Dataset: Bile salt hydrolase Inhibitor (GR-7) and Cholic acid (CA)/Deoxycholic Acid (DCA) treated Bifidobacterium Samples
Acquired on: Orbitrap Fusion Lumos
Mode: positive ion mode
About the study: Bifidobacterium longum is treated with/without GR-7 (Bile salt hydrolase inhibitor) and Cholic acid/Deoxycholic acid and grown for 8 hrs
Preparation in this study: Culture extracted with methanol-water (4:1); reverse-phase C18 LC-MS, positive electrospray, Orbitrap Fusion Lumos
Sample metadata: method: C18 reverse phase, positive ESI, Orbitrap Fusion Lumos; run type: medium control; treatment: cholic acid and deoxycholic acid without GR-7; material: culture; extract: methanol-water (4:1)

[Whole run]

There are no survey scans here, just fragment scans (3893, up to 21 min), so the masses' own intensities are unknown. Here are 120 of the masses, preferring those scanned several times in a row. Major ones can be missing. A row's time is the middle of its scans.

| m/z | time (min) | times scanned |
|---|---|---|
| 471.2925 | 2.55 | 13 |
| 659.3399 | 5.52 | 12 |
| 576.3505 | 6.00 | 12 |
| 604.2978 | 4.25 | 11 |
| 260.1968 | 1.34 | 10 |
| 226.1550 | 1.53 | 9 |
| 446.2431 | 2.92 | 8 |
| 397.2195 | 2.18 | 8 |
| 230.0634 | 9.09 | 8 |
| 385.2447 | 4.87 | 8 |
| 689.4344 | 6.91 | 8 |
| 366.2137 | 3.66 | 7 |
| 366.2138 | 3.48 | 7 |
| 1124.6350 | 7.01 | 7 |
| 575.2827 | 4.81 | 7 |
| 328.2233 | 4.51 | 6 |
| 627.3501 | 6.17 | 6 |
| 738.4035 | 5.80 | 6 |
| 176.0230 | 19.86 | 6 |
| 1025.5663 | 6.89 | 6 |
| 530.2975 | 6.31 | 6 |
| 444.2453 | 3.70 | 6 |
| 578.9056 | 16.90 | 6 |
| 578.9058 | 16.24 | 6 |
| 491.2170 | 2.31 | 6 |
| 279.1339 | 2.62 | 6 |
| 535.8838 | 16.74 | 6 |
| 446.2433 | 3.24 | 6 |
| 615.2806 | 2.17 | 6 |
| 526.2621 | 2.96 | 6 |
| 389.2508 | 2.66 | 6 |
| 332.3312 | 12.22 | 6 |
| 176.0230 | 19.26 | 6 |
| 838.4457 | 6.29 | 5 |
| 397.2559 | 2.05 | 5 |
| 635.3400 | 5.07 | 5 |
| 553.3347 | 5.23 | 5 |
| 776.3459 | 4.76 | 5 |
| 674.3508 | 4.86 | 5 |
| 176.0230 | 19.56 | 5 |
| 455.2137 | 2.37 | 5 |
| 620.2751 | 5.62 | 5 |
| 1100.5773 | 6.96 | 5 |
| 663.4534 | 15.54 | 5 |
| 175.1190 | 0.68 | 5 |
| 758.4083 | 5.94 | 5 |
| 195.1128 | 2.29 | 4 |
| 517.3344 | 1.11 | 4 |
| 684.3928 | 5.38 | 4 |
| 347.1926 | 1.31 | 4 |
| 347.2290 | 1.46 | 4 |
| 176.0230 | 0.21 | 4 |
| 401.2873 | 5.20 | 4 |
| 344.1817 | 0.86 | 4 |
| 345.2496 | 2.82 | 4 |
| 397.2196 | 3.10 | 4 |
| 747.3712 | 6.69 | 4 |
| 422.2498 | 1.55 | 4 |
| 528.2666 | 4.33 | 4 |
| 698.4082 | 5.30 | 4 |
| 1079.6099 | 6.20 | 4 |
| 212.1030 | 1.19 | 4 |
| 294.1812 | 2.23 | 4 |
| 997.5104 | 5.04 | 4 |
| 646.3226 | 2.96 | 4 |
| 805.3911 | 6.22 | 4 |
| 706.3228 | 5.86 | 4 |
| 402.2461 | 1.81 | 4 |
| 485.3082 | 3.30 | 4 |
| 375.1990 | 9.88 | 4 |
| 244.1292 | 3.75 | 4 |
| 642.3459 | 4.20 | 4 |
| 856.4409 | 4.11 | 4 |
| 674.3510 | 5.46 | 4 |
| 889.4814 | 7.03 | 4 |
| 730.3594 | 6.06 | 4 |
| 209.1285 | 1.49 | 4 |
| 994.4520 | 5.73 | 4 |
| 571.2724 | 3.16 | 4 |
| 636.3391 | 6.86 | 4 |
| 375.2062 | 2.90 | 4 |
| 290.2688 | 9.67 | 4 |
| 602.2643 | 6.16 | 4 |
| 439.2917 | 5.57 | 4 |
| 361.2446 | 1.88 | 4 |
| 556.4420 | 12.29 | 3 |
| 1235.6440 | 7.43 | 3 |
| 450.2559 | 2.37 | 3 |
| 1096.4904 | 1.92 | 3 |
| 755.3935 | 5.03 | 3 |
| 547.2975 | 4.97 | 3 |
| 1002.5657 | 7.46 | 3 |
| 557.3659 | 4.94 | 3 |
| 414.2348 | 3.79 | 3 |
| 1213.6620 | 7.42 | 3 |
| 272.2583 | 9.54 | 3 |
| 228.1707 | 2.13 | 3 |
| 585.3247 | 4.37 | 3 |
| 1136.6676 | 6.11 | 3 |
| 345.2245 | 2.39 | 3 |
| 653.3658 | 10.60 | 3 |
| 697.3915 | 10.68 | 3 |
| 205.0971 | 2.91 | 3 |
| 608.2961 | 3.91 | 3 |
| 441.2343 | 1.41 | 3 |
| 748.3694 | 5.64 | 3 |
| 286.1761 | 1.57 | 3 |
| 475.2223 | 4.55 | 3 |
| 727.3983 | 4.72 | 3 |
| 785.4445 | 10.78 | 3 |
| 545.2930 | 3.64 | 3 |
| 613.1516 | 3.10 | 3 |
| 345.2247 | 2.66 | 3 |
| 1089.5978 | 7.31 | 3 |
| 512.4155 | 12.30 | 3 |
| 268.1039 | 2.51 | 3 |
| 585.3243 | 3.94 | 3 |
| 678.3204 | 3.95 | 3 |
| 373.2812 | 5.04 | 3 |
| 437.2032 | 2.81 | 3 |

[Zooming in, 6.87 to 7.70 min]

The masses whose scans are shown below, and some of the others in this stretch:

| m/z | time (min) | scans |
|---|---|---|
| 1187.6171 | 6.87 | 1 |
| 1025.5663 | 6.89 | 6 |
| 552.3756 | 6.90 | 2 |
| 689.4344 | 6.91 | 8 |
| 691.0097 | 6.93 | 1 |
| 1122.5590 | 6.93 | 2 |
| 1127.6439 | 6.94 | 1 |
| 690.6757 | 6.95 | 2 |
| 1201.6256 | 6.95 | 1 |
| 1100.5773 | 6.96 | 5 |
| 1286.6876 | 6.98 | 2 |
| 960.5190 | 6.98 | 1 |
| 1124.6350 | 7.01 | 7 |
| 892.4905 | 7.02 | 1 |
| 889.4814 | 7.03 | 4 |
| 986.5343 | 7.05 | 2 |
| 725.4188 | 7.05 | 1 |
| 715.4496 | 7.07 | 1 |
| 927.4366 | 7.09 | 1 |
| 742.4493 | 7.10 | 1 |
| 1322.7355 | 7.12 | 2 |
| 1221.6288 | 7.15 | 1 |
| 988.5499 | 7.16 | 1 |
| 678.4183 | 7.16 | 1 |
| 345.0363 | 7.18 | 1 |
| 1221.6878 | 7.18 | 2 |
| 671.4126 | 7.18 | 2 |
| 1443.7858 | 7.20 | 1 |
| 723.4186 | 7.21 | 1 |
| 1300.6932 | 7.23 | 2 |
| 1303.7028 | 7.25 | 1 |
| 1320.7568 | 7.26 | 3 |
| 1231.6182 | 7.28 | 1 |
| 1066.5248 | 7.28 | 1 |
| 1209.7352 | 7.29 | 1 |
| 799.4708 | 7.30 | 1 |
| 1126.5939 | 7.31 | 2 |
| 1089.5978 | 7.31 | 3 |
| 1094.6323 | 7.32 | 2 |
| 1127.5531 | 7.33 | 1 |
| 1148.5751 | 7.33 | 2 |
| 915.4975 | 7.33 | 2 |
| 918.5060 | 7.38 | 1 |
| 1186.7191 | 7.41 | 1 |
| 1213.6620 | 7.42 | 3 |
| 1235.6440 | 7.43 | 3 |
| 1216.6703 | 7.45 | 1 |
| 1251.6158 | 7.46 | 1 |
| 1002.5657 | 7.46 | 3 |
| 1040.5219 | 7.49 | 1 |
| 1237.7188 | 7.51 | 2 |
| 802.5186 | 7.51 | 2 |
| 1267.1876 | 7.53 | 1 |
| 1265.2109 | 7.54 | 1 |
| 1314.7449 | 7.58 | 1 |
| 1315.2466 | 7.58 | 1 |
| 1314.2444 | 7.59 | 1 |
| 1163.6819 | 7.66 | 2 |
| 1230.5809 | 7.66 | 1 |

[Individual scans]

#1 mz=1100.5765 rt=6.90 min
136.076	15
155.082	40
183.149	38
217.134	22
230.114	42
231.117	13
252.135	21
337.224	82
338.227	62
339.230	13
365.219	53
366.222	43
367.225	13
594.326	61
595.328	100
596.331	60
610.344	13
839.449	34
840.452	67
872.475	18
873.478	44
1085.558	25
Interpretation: Tentative composition C55H78N11O13+. Confidence 0.78.
Fragment ions: 839.449 C38H63N8O13+; 365.219 C19H25N8+; 337.224 C17H29N4O3+; 252.135 C12H18N3O3+; 217.134 C13H17N2O+; 183.149 C10H19N2O+; 155.082 C7H11N2O2+; 136.076 C8H10NO+

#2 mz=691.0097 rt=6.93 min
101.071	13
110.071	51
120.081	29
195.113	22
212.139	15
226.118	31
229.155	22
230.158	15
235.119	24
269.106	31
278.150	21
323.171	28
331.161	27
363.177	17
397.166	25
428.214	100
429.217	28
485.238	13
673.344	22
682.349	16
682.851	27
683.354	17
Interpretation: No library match. Formula: undetermined. By mass alone: 120.081 C8H10N+, 110.071 C5H8N3+, 101.071 C4H9N2O+. Often a marker: 120.081 (phenylalanine immonium), 110.071 (histidine immonium); isomers are possible.

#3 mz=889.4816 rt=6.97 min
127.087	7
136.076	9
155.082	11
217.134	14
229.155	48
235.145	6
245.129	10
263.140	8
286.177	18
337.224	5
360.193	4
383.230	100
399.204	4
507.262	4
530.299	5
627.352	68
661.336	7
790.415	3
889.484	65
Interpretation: [M+H]+ of C46H64N8O10; a weak lead is CCC(C)C(NC(=O)C1CCCN1C(=O)CNC(=O)C1CCCN1C(=O)C(Cc1ccccc1)NC(=O)C1CCCN1C(=O)C(Cc1ccc(O)cc1)NC(=O)C(N)C(C)C)C(=O)O or something close to it. Confidence 0.51.
Fragment ions: 889.484 C46H65N8O10+ precursor; 627.352 C36H51O9+; 399.204 C22H23N8+; 383.230 C19H27N8O+; 360.193 C20H22N7+; 263.140 C14H19N2O3+; 245.129 C14H17N2O2+; 235.145 C13H19N2O2+; 229.155 C11H21N2O3+; 217.134 C13H17N2O+; 155.082 C7H11N2O2+; 136.076 C8H10NO+; 127.087 C6H11N2O+
Possible structures for C46H64N8O10 [M+H]+ (probability): CCC(C)C(NC(=O)C1CCCN1C(=O)CNC(=O)C1CCCN1C(=O)C(Cc1ccccc1)NC(=O)C1CCCN1C(=O)C(Cc1ccc(O)cc1)NC(=O)C(N)C(C)C)C(=O)O (0.38); other (0.62)

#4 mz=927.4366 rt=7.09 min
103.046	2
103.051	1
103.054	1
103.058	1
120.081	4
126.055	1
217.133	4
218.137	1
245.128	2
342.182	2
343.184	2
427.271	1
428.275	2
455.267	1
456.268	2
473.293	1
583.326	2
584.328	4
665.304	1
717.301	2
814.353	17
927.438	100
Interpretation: Comes out with scan 3, and the two masses fit one molecule, C46H64N8O10, as [M+H]+ there and [M+K]+ here. So this ion is probably C46H64KN8O10+.
Fragment ions: 927.438 C46H64KN8O10+ precursor; 814.353 C40H53KN7O9+ (C6H11NO lost); 343.184 C12H28KN6O3+; 245.128 C14H17N2O2+; 217.133 C13H17N2O+; 126.055 C6H8NO2+; 120.081 C8H10N+; 103.054 C8H7+; 103.051 C3H7N2O2+

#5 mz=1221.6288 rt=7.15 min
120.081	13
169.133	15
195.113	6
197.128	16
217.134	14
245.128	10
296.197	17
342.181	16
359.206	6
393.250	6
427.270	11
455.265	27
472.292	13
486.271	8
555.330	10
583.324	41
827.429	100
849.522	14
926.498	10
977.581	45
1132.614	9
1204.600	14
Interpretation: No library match. Formula: undetermined. Mass differences fit NH3 to 1204.600. By mass alone: 169.133 C9H17N2O+, 120.081 C8H10N+.

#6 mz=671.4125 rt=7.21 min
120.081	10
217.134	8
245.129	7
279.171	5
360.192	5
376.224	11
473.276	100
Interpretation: C35H55N6O7+; most likely C35H54N6O7 as [M+H]+. No structure assigned. Confidence 1.00.
Fragment ions: 473.276 C25H37N4O5+ (C10H18N2O2 lost); 376.224 C20H30N3O4+; 360.192 C19H26N3O4+; 279.171 C15H23N2O3+; 245.129 C14H17N2O2+; 217.134 C13H17N2O+; 120.081 C8H10N+
Possible structures for C35H54N6O7 [M+H]+ (probability): CC(C)CC(NC(=O)C(Cc1ccccc1)NC(=O)C1CCCN1C(=O)C1CCCN1C(=O)C(NC(=O)C(N)C(C)C)C(C)C)C(=O)O (0.47); CCC(C)C(NC(=O)C(Cc1ccccc1)NC(=O)C1CCCN1C(=O)C1CCCN1C(=O)C(NC(=O)C(N)C(C)C)C(C)C)C(=O)O (in silico) (0.03); other (0.50)

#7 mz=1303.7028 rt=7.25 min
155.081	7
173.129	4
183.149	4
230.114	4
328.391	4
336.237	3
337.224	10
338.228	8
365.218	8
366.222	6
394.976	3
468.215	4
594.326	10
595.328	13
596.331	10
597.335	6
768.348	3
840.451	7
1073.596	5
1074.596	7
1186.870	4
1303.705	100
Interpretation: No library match. Formula: undetermined. By mass alone: 173.129 C8H17N2O2+, 155.081 C7H11N2O2+.

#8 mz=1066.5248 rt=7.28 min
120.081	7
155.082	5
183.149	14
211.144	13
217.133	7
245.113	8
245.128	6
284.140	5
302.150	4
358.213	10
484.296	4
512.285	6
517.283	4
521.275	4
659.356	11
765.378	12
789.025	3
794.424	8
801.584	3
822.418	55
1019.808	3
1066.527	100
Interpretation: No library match. Formula: undetermined. By mass alone: 155.082 C7H11N2O2+, 120.081 C8H10N+.

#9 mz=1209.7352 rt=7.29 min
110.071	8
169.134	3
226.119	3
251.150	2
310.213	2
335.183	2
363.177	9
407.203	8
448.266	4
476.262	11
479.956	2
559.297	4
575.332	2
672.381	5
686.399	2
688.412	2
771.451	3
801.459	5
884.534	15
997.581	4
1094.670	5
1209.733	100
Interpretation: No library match. Formula: undetermined. By mass alone: 169.134 C9H17N2O+, 110.071 C5H8N3+. Often a marker: 110.071 (histidine immonium); isomers are possible.

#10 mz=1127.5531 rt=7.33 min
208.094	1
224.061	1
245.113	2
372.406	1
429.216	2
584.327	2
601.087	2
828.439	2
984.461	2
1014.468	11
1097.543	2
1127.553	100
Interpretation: C55H80KN10O13+; most likely C55H80N10O13 as [M+K]+. No structure assigned. This ion alone may not settle the call. Confidence 0.74.
Fragment ions: 1127.553 C55H80KN10O13+ precursor; 1097.543 C54H78KN10O12+ (CH2O lost); 1014.468 C49H69KN9O12+ (C6H11NO lost); 372.406 C21H50N5+; 208.094 C7H10N7O+

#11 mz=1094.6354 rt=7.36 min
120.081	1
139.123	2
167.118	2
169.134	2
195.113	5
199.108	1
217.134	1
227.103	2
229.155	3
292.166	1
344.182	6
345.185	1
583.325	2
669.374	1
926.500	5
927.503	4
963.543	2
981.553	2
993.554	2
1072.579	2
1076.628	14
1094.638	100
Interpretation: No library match. Formula: undetermined. By mass alone: 169.134 C9H17N2O+, 167.118 C9H15N2O+, 139.123 C8H15N2+, 120.081 C8H10N+.

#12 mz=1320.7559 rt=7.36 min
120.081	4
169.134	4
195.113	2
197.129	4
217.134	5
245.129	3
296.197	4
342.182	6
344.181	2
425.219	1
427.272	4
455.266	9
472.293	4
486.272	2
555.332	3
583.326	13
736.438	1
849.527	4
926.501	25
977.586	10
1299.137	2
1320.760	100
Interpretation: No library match. Formula: undetermined. By mass alone: 169.134 C9H17N2O+, 120.081 C8H10N+. Often a marker: 120.081 (phenylalanine immonium); isomers are possible.

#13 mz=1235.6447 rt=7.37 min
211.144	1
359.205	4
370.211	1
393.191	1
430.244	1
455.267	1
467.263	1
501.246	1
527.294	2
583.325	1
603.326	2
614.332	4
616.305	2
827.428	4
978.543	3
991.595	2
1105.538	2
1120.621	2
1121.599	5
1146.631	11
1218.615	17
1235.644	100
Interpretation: [M+Na]+ of C61H88N12O14; a weak lead is CCC(C)C(NC(=O)C1CCCN1C(=O)CNC(=O)C1CCCN1C(=O)C(Cc1ccccc1)NC(=O)C1CCCN1C(=O)C(Cc1ccc(O)cc1)NC(=O)C(NC(=O)C(N)CC(C)C)C(C)C)C(=O)N1CCCC1C(=O)NC(CC(N)=O)C(=O)O or something close to it. This ion alone may not settle the call. Confidence 0.50.
Fragment ions: 1235.644 C61H88N12NaO14+ precursor; 1218.615 C61H85N11NaO14+ (NH3 lost); 211.144 C11H19N2O2+

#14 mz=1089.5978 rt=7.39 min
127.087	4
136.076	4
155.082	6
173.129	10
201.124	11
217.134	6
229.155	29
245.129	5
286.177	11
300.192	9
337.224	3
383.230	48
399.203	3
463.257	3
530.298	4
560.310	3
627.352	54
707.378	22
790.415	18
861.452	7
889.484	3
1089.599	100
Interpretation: Elutes with scan 10, and together they fit one molecule, C55H80N10O13, as [M+K]+ there and [M+H]+ here. [M+H]+ of C55H80N10O13; a weak lead is CCC(C)C(NC(=O)C1CCCN1C(=O)CNC(=O)C1CCCN1C(=O)C(Cc1ccccc1)NC(=O)C1CCCN1C(=O)C(Cc1ccc(O)cc1)NC(=O)C(NC(=O)C(CC(C)C)NC(=O)C(N)CO)C(C)C)C(=O)O or something close to it. Confidence 0.50.
Fragment ions: 1089.599 C55H81N10O13+ precursor; 399.203 C22H23N8+; 383.230 C19H27N8O+; 337.224 C17H29N4O3+; 245.129 C14H17N2O2+; 229.155 C11H21N2O3+; 217.134 C13H17N2O+; 201.124 C9H17N2O3+; 173.129 C8H17N2O2+; 155.082 C7H11N2O2+; 136.076 C8H10NO+; 127.087 C6H11N2O+

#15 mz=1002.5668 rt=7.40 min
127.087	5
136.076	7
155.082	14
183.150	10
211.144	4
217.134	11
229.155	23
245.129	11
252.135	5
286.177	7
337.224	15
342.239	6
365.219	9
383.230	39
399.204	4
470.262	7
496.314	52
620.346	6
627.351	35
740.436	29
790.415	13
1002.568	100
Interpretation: C52H76N9O11+; most likely C52H75N9O11 as [M+H]+. No structure assigned. Confidence 0.81.
Fragment ions: 1002.568 C52H76N9O11+ precursor; 627.351 C36H51O9+; 496.314 C25H38N9O2+; 470.262 C22H32N9O3+; 399.204 C22H23N8+; 383.230 C19H27N8O+; 365.219 C19H25N8+; 342.239 C18H28N7+; 252.135 C12H18N3O3+; 245.129 C14H17N2O2+; 229.155 C11H21N2O3+; 217.134 C13H17N2O+; 211.144 C11H19N2O2+; 183.150 C10H19N2O+; 155.082 C7H11N2O2+; 136.076 C8H10NO+; 127.087 C6H11N2O+

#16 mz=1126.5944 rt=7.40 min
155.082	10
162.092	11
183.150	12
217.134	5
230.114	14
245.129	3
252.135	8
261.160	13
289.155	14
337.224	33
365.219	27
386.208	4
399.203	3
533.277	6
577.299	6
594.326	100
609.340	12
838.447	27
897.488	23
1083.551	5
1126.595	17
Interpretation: Tentative composition C57H80N11O13+. Confidence 0.61.
Fragment ions: 1126.595 C57H80N11O13+ precursor; 1083.551 C55H75N10O13+ (C2H5N lost); 365.219 C19H25N8+; 337.224 C19H31NO4+•; 289.155 C16H21N2O3+; 261.160 C15H21N2O2+; 252.135 C12H18N3O3+; 217.134 C13H17N2O+; 183.150 C10H19N2O+; 162.092 C10H12NO+; 155.082 C7H11N2O2+

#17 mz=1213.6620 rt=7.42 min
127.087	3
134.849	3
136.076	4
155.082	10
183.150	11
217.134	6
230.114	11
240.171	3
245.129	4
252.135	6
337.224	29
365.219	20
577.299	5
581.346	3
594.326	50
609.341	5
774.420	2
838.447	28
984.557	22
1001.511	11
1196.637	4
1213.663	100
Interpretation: Appears at about the same time as scan 13, and the two masses fit one molecule, C61H88N12O14, as [M+Na]+ there and [M+H]+ here. The ion is then C61H89N12O14+.
Fragment ions: 1213.663 C61H89N12O14+ precursor; 1196.637 C61H86N11O14+ (NH3 lost); 365.219 C19H25N8+; 337.224 C19H31NO4+•; 252.135 C12H18N3O3+; 245.129 C14H17N2O2+; 240.171 C12H22N3O2+; 217.134 C13H17N2O+; 183.150 C10H19N2O+; 155.082 C7H11N2O2+; 136.076 C8H10NO+; 127.087 C6H11N2O+

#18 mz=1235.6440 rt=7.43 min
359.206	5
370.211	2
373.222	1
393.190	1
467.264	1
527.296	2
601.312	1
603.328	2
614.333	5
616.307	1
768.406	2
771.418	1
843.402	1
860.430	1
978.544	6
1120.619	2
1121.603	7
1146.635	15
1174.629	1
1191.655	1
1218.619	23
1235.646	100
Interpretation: [M+Na]+ of C61H88N12O14; a weak lead is CCC(C)C(NC(=O)C1CCCN1C(=O)CNC(=O)C1CCCN1C(=O)C(Cc1ccccc1)NC(=O)C1CCCN1C(=O)C(Cc1ccc(O)cc1)NC(=O)C(NC(=O)C(N)CC(C)C)C(C)C)C(=O)N1CCCC1C(=O)NC(CC(N)=O)C(=O)O or something close to it. This ion alone may not settle the call. Confidence 0.51.
Fragment ions: 1235.646 C61H88N12NaO14+ precursor; 1218.619 C61H85N11NaO14+ (NH3 lost); 1174.629 C60H85N11NaO12+ (CH3NO2 lost); 1146.635 C61H84N11O11+; 359.206 C18H31O7+

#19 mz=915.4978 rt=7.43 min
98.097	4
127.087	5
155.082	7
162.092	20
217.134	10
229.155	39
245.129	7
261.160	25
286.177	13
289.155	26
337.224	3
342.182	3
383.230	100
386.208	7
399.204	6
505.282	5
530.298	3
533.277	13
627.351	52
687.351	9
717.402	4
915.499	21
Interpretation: C48H67N8O10+; most likely C48H66N8O10 as [M+H]+. No structure assigned. Confidence 0.73.
Fragment ions: 915.499 C48H67N8O10+ precursor; 399.204 C22H23N8+; 383.230 C19H27N8O+; 289.155 C16H21N2O3+; 261.160 C15H21N2O2+; 245.129 C14H17N2O2+; 229.155 C11H21N2O3+; 217.134 C13H17N2O+; 162.092 C10H12NO+; 155.082 C7H11N2O2+; 127.087 C6H11N2O+; 98.097 C6H12N+

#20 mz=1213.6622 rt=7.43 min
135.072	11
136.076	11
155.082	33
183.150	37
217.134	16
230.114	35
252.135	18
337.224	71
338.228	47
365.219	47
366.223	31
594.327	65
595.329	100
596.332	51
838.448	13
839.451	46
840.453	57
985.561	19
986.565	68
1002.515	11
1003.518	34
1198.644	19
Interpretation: Comes out with scan 13, and the two masses fit one molecule, C61H88N12O14, as [M+Na]+ there and [M+H]+ here. The ion is then C61H89N12O14+.
Fragment ions: 1002.515 C52H72N7O13+; 366.223 C15H32N3O7+; 365.219 C19H25N8+; 338.228 C14H32N3O6+; 337.224 C19H31NO4+•; 252.135 C12H18N3O3+; 217.134 C13H17N2O+; 183.150 C10H19N2O+; 155.082 C7H11N2O2+; 136.076 C8H10NO+

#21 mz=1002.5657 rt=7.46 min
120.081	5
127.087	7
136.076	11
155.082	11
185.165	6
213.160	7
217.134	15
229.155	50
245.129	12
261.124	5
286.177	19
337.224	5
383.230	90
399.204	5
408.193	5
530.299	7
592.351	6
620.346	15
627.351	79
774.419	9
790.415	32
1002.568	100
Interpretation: C52H76N9O11+; most likely C52H75N9O11 as [M+H]+. No structure assigned. Confidence 0.86.
Fragment ions: 1002.568 C52H76N9O11+ precursor; 627.351 C36H51O9+; 620.346 C35H42N9O2+; 592.351 C34H42N9O+; 399.204 C22H23N8+; 383.230 C19H27N8O+; 261.124 C14H17N2O3+; 245.129 C14H17N2O2+; 229.155 C11H21N2O3+; 217.134 C13H17N2O+; 213.160 C11H21N2O2+; 185.165 C10H21N2O+; 155.082 C7H11N2O2+; 136.076 C8H10NO+; 127.087 C6H11N2O+; 120.081 C8H10N+

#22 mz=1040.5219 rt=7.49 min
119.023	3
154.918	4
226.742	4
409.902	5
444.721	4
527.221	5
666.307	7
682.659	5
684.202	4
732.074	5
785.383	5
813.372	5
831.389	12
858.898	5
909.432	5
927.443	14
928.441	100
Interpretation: Comes out with scan 15, and the two masses fit one molecule, C52H75N9O11, as [M+H]+ there and [M+K]+ here. So this ion is probably C52H75KN9O11+.

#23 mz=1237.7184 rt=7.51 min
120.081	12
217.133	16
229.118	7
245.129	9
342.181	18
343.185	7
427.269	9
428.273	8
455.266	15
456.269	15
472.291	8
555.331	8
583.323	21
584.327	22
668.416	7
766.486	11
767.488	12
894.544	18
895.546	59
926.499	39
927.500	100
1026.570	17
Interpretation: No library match. Formula: undetermined. By mass alone: 120.081 C8H10N+.

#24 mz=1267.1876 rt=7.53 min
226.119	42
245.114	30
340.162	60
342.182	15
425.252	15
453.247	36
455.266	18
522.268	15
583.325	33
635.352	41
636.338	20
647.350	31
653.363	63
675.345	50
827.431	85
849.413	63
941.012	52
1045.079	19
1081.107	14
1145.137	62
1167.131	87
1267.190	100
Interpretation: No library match. Formula: undetermined.

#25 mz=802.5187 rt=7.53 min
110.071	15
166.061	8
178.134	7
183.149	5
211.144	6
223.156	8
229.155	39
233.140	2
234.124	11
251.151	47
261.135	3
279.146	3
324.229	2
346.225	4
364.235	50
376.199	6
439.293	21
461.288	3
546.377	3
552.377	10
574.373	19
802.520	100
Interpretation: [M+H]+ of C40H67N9O8; a weak lead is CC(C)CC(N)C(=O)NC(Cc1cnc[nH]1)C(=O)NC(CC(C)C)C(=O)N1CCCC1C(=O)NC(CC(C)C)C(=O)N1CCCC1C(=O)NC(CC(C)C)C(=O)O or something close to it. Confidence 0.57.
Fragment ions: 802.520 C40H68N9O8+ precursor; 574.373 C33H52NO7+; 552.377 C29H46N9O2+; 439.293 C23H35N8O+; 376.199 C19H22N9+; 364.235 C20H32N2O4+•; 279.146 C13H19N4O3+; 261.135 C13H17N4O2+; 251.151 C12H19N4O2+; 234.124 C12H16N3O2+; 229.155 C11H21N2O3+; 223.156 C11H19N4O+; 211.144 C11H19N2O2+; 183.149 C10H19N2O+; 178.134 C10H16N3+; 166.061 C7H8N3O2+; 110.071 C5H8N3+

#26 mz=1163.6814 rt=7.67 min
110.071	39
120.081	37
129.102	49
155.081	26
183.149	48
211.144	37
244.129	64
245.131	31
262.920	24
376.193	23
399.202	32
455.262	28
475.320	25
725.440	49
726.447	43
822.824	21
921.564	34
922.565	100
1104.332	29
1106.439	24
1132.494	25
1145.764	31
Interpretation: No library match. Formula: undetermined. By mass alone: 155.081 C7H11N2O2+, 129.102 C6H13N2O+, 120.081 C8H10N+, 110.071 C5H8N3+. Often a marker: 120.081 (phenylalanine immonium), 110.071 (histidine immonium); isomers are possible.

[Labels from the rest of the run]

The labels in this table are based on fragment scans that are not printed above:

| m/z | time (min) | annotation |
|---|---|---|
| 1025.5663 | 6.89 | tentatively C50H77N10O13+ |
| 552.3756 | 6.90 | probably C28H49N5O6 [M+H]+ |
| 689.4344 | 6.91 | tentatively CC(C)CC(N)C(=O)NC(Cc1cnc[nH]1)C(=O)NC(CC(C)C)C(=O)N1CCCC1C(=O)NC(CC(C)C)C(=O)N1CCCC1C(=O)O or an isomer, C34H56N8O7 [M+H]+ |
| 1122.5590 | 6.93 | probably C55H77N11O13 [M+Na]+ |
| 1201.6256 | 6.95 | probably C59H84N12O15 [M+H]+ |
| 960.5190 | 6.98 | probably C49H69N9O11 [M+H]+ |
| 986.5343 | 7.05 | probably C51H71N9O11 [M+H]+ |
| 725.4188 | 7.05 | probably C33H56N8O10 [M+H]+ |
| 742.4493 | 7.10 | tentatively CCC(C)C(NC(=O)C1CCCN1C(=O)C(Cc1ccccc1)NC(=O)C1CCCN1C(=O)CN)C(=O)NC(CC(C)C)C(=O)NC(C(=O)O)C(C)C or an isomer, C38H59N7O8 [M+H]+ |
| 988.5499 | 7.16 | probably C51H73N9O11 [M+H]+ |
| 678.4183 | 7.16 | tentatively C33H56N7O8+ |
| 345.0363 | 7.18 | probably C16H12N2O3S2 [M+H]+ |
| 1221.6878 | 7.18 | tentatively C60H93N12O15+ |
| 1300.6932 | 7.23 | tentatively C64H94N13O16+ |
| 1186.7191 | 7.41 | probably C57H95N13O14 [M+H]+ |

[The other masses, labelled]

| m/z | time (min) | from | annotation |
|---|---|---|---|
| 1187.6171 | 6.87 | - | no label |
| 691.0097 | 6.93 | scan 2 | no label |
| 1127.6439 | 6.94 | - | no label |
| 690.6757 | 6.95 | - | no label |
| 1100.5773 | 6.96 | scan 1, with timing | probably [M+H]+ of the molecule that gives 1122.5590 (C55H77N11O13) |
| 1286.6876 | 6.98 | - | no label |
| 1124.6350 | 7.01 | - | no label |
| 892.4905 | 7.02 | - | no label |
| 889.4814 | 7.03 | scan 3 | tentatively CCC(C)C(NC(=O)C1CCCN1C(=O)CNC(=O)C1CCCN1C(=O)C(Cc1ccccc1)NC(=O)C1CCCN1C(=O)C(Cc1ccc(O)cc1)NC(=O)C(N)C(C)C)C(=O)O or an isomer, C46H64N8O10 [M+H]+ |
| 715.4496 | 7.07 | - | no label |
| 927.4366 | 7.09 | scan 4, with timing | probably [M+K]+ of the molecule that gives 889.4814 (C46H64N8O10) |
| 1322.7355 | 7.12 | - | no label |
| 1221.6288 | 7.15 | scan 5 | no label |
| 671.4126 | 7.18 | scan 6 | probably C35H54N6O7 [M+H]+ |
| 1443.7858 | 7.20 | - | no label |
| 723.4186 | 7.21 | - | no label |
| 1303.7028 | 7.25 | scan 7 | no label |
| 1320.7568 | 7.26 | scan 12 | no label |
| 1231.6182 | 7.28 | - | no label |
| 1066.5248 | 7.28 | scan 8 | no label |
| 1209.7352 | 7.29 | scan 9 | no label |
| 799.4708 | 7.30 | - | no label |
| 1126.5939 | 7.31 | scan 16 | tentatively C57H80N11O13+ |
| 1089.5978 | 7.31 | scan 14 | tentatively CCC(C)C(NC(=O)C1CCCN1C(=O)CNC(=O)C1CCCN1C(=O)C(Cc1ccccc1)NC(=O)C1CCCN1C(=O)C(Cc1ccc(O)cc1)NC(=O)C(NC(=O)C(CC(C)C)NC(=O)C(N)CO)C(C)C)C(=O)O or an isomer, C55H80N10O13 [M+H]+ |
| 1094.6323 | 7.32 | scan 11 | no label |
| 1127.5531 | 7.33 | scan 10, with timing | probably [M+K]+ of the molecule that gives 1089.5978 (C55H80N10O13) |
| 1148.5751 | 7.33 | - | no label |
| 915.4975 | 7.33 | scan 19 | probably C48H66N8O10 [M+H]+ |
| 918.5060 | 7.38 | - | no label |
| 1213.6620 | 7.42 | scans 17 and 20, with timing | probably [M+H]+ of the molecule that gives 1235.6440 (C61H88N12O14) |
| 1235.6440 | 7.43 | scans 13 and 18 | tentatively CCC(C)C(NC(=O)C1CCCN1C(=O)CNC(=O)C1CCCN1C(=O)C(Cc1ccccc1)NC(=O)C1CCCN1C(=O)C(Cc1ccc(O)cc1)NC(=O)C(NC(=O)C(N)CC(C)C)C(C)C)C(=O)N1CCCC1C(=O)NC(CC(N)=O)C(=O)O or an isomer, C61H88N12O14 [M+Na]+ |
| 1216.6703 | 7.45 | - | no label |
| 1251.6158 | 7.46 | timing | probably [M+K]+ of the molecule that gives 1235.6440 (C61H88N12O14) |
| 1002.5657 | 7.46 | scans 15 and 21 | probably C52H75N9O11 [M+H]+ |
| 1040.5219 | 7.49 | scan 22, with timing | probably [M+K]+ of the molecule that gives 1002.5657 (C52H75N9O11) |
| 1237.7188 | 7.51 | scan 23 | no label |
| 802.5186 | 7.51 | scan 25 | tentatively CC(C)CC(N)C(=O)NC(Cc1cnc[nH]1)C(=O)NC(CC(C)C)C(=O)N1CCCC1C(=O)NC(CC(C)C)C(=O)N1CCCC1C(=O)NC(CC(C)C)C(=O)O or an isomer, C40H67N9O8 [M+H]+ |
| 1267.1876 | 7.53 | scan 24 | no label |
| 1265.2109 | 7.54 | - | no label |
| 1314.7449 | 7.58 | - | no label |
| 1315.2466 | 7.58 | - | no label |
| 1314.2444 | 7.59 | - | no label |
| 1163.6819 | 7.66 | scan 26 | no label |
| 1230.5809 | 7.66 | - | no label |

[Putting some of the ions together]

- At 6.93 min, 2 masses probably come from one molecule, C55H77N11O13: 1122.5590 [M+Na]+ and 1100.5773 [M+H]+.
- At 7.03 min, 2 masses probably come from one molecule, tentatively CCC(C)C(NC(=O)C1CCCN1C(=O)CNC(=O)C1CCCN1C(=O)C(Cc1ccccc1)NC(=O)C1CCCN1C(=O)C(Cc1ccc(O)cc1)NC(=O)C(N)C(C)C)C(=O)O or an isomer (C46H64N8O10): 889.4814 [M+H]+ and 927.4366 [M+K]+.
- At 7.31 min, 2 masses probably come from one molecule, tentatively CCC(C)C(NC(=O)C1CCCN1C(=O)CNC(=O)C1CCCN1C(=O)C(Cc1ccccc1)NC(=O)C1CCCN1C(=O)C(Cc1ccc(O)cc1)NC(=O)C(NC(=O)C(CC(C)C)NC(=O)C(N)CO)C(C)C)C(=O)O or an isomer (C55H80N10O13): 1089.5978 [M+H]+ and 1127.5531 [M+K]+.
- At 7.43 min, 3 masses probably come from one molecule, tentatively CCC(C)C(NC(=O)C1CCCN1C(=O)CNC(=O)C1CCCN1C(=O)C(Cc1ccccc1)NC(=O)C1CCCN1C(=O)C(Cc1ccc(O)cc1)NC(=O)C(NC(=O)C(N)CC(C)C)C(C)C)C(=O)N1CCCC1C(=O)NC(CC(N)=O)C(=O)O or an isomer (C61H88N12O14): 1235.6440 [M+Na]+, 1213.6620 [M+H]+ and 1251.6158 [M+K]+.
- At 7.46 min, 2 masses probably come from one molecule, C52H75N9O11: 1002.5657 [M+H]+ and 1040.5219 [M+K]+.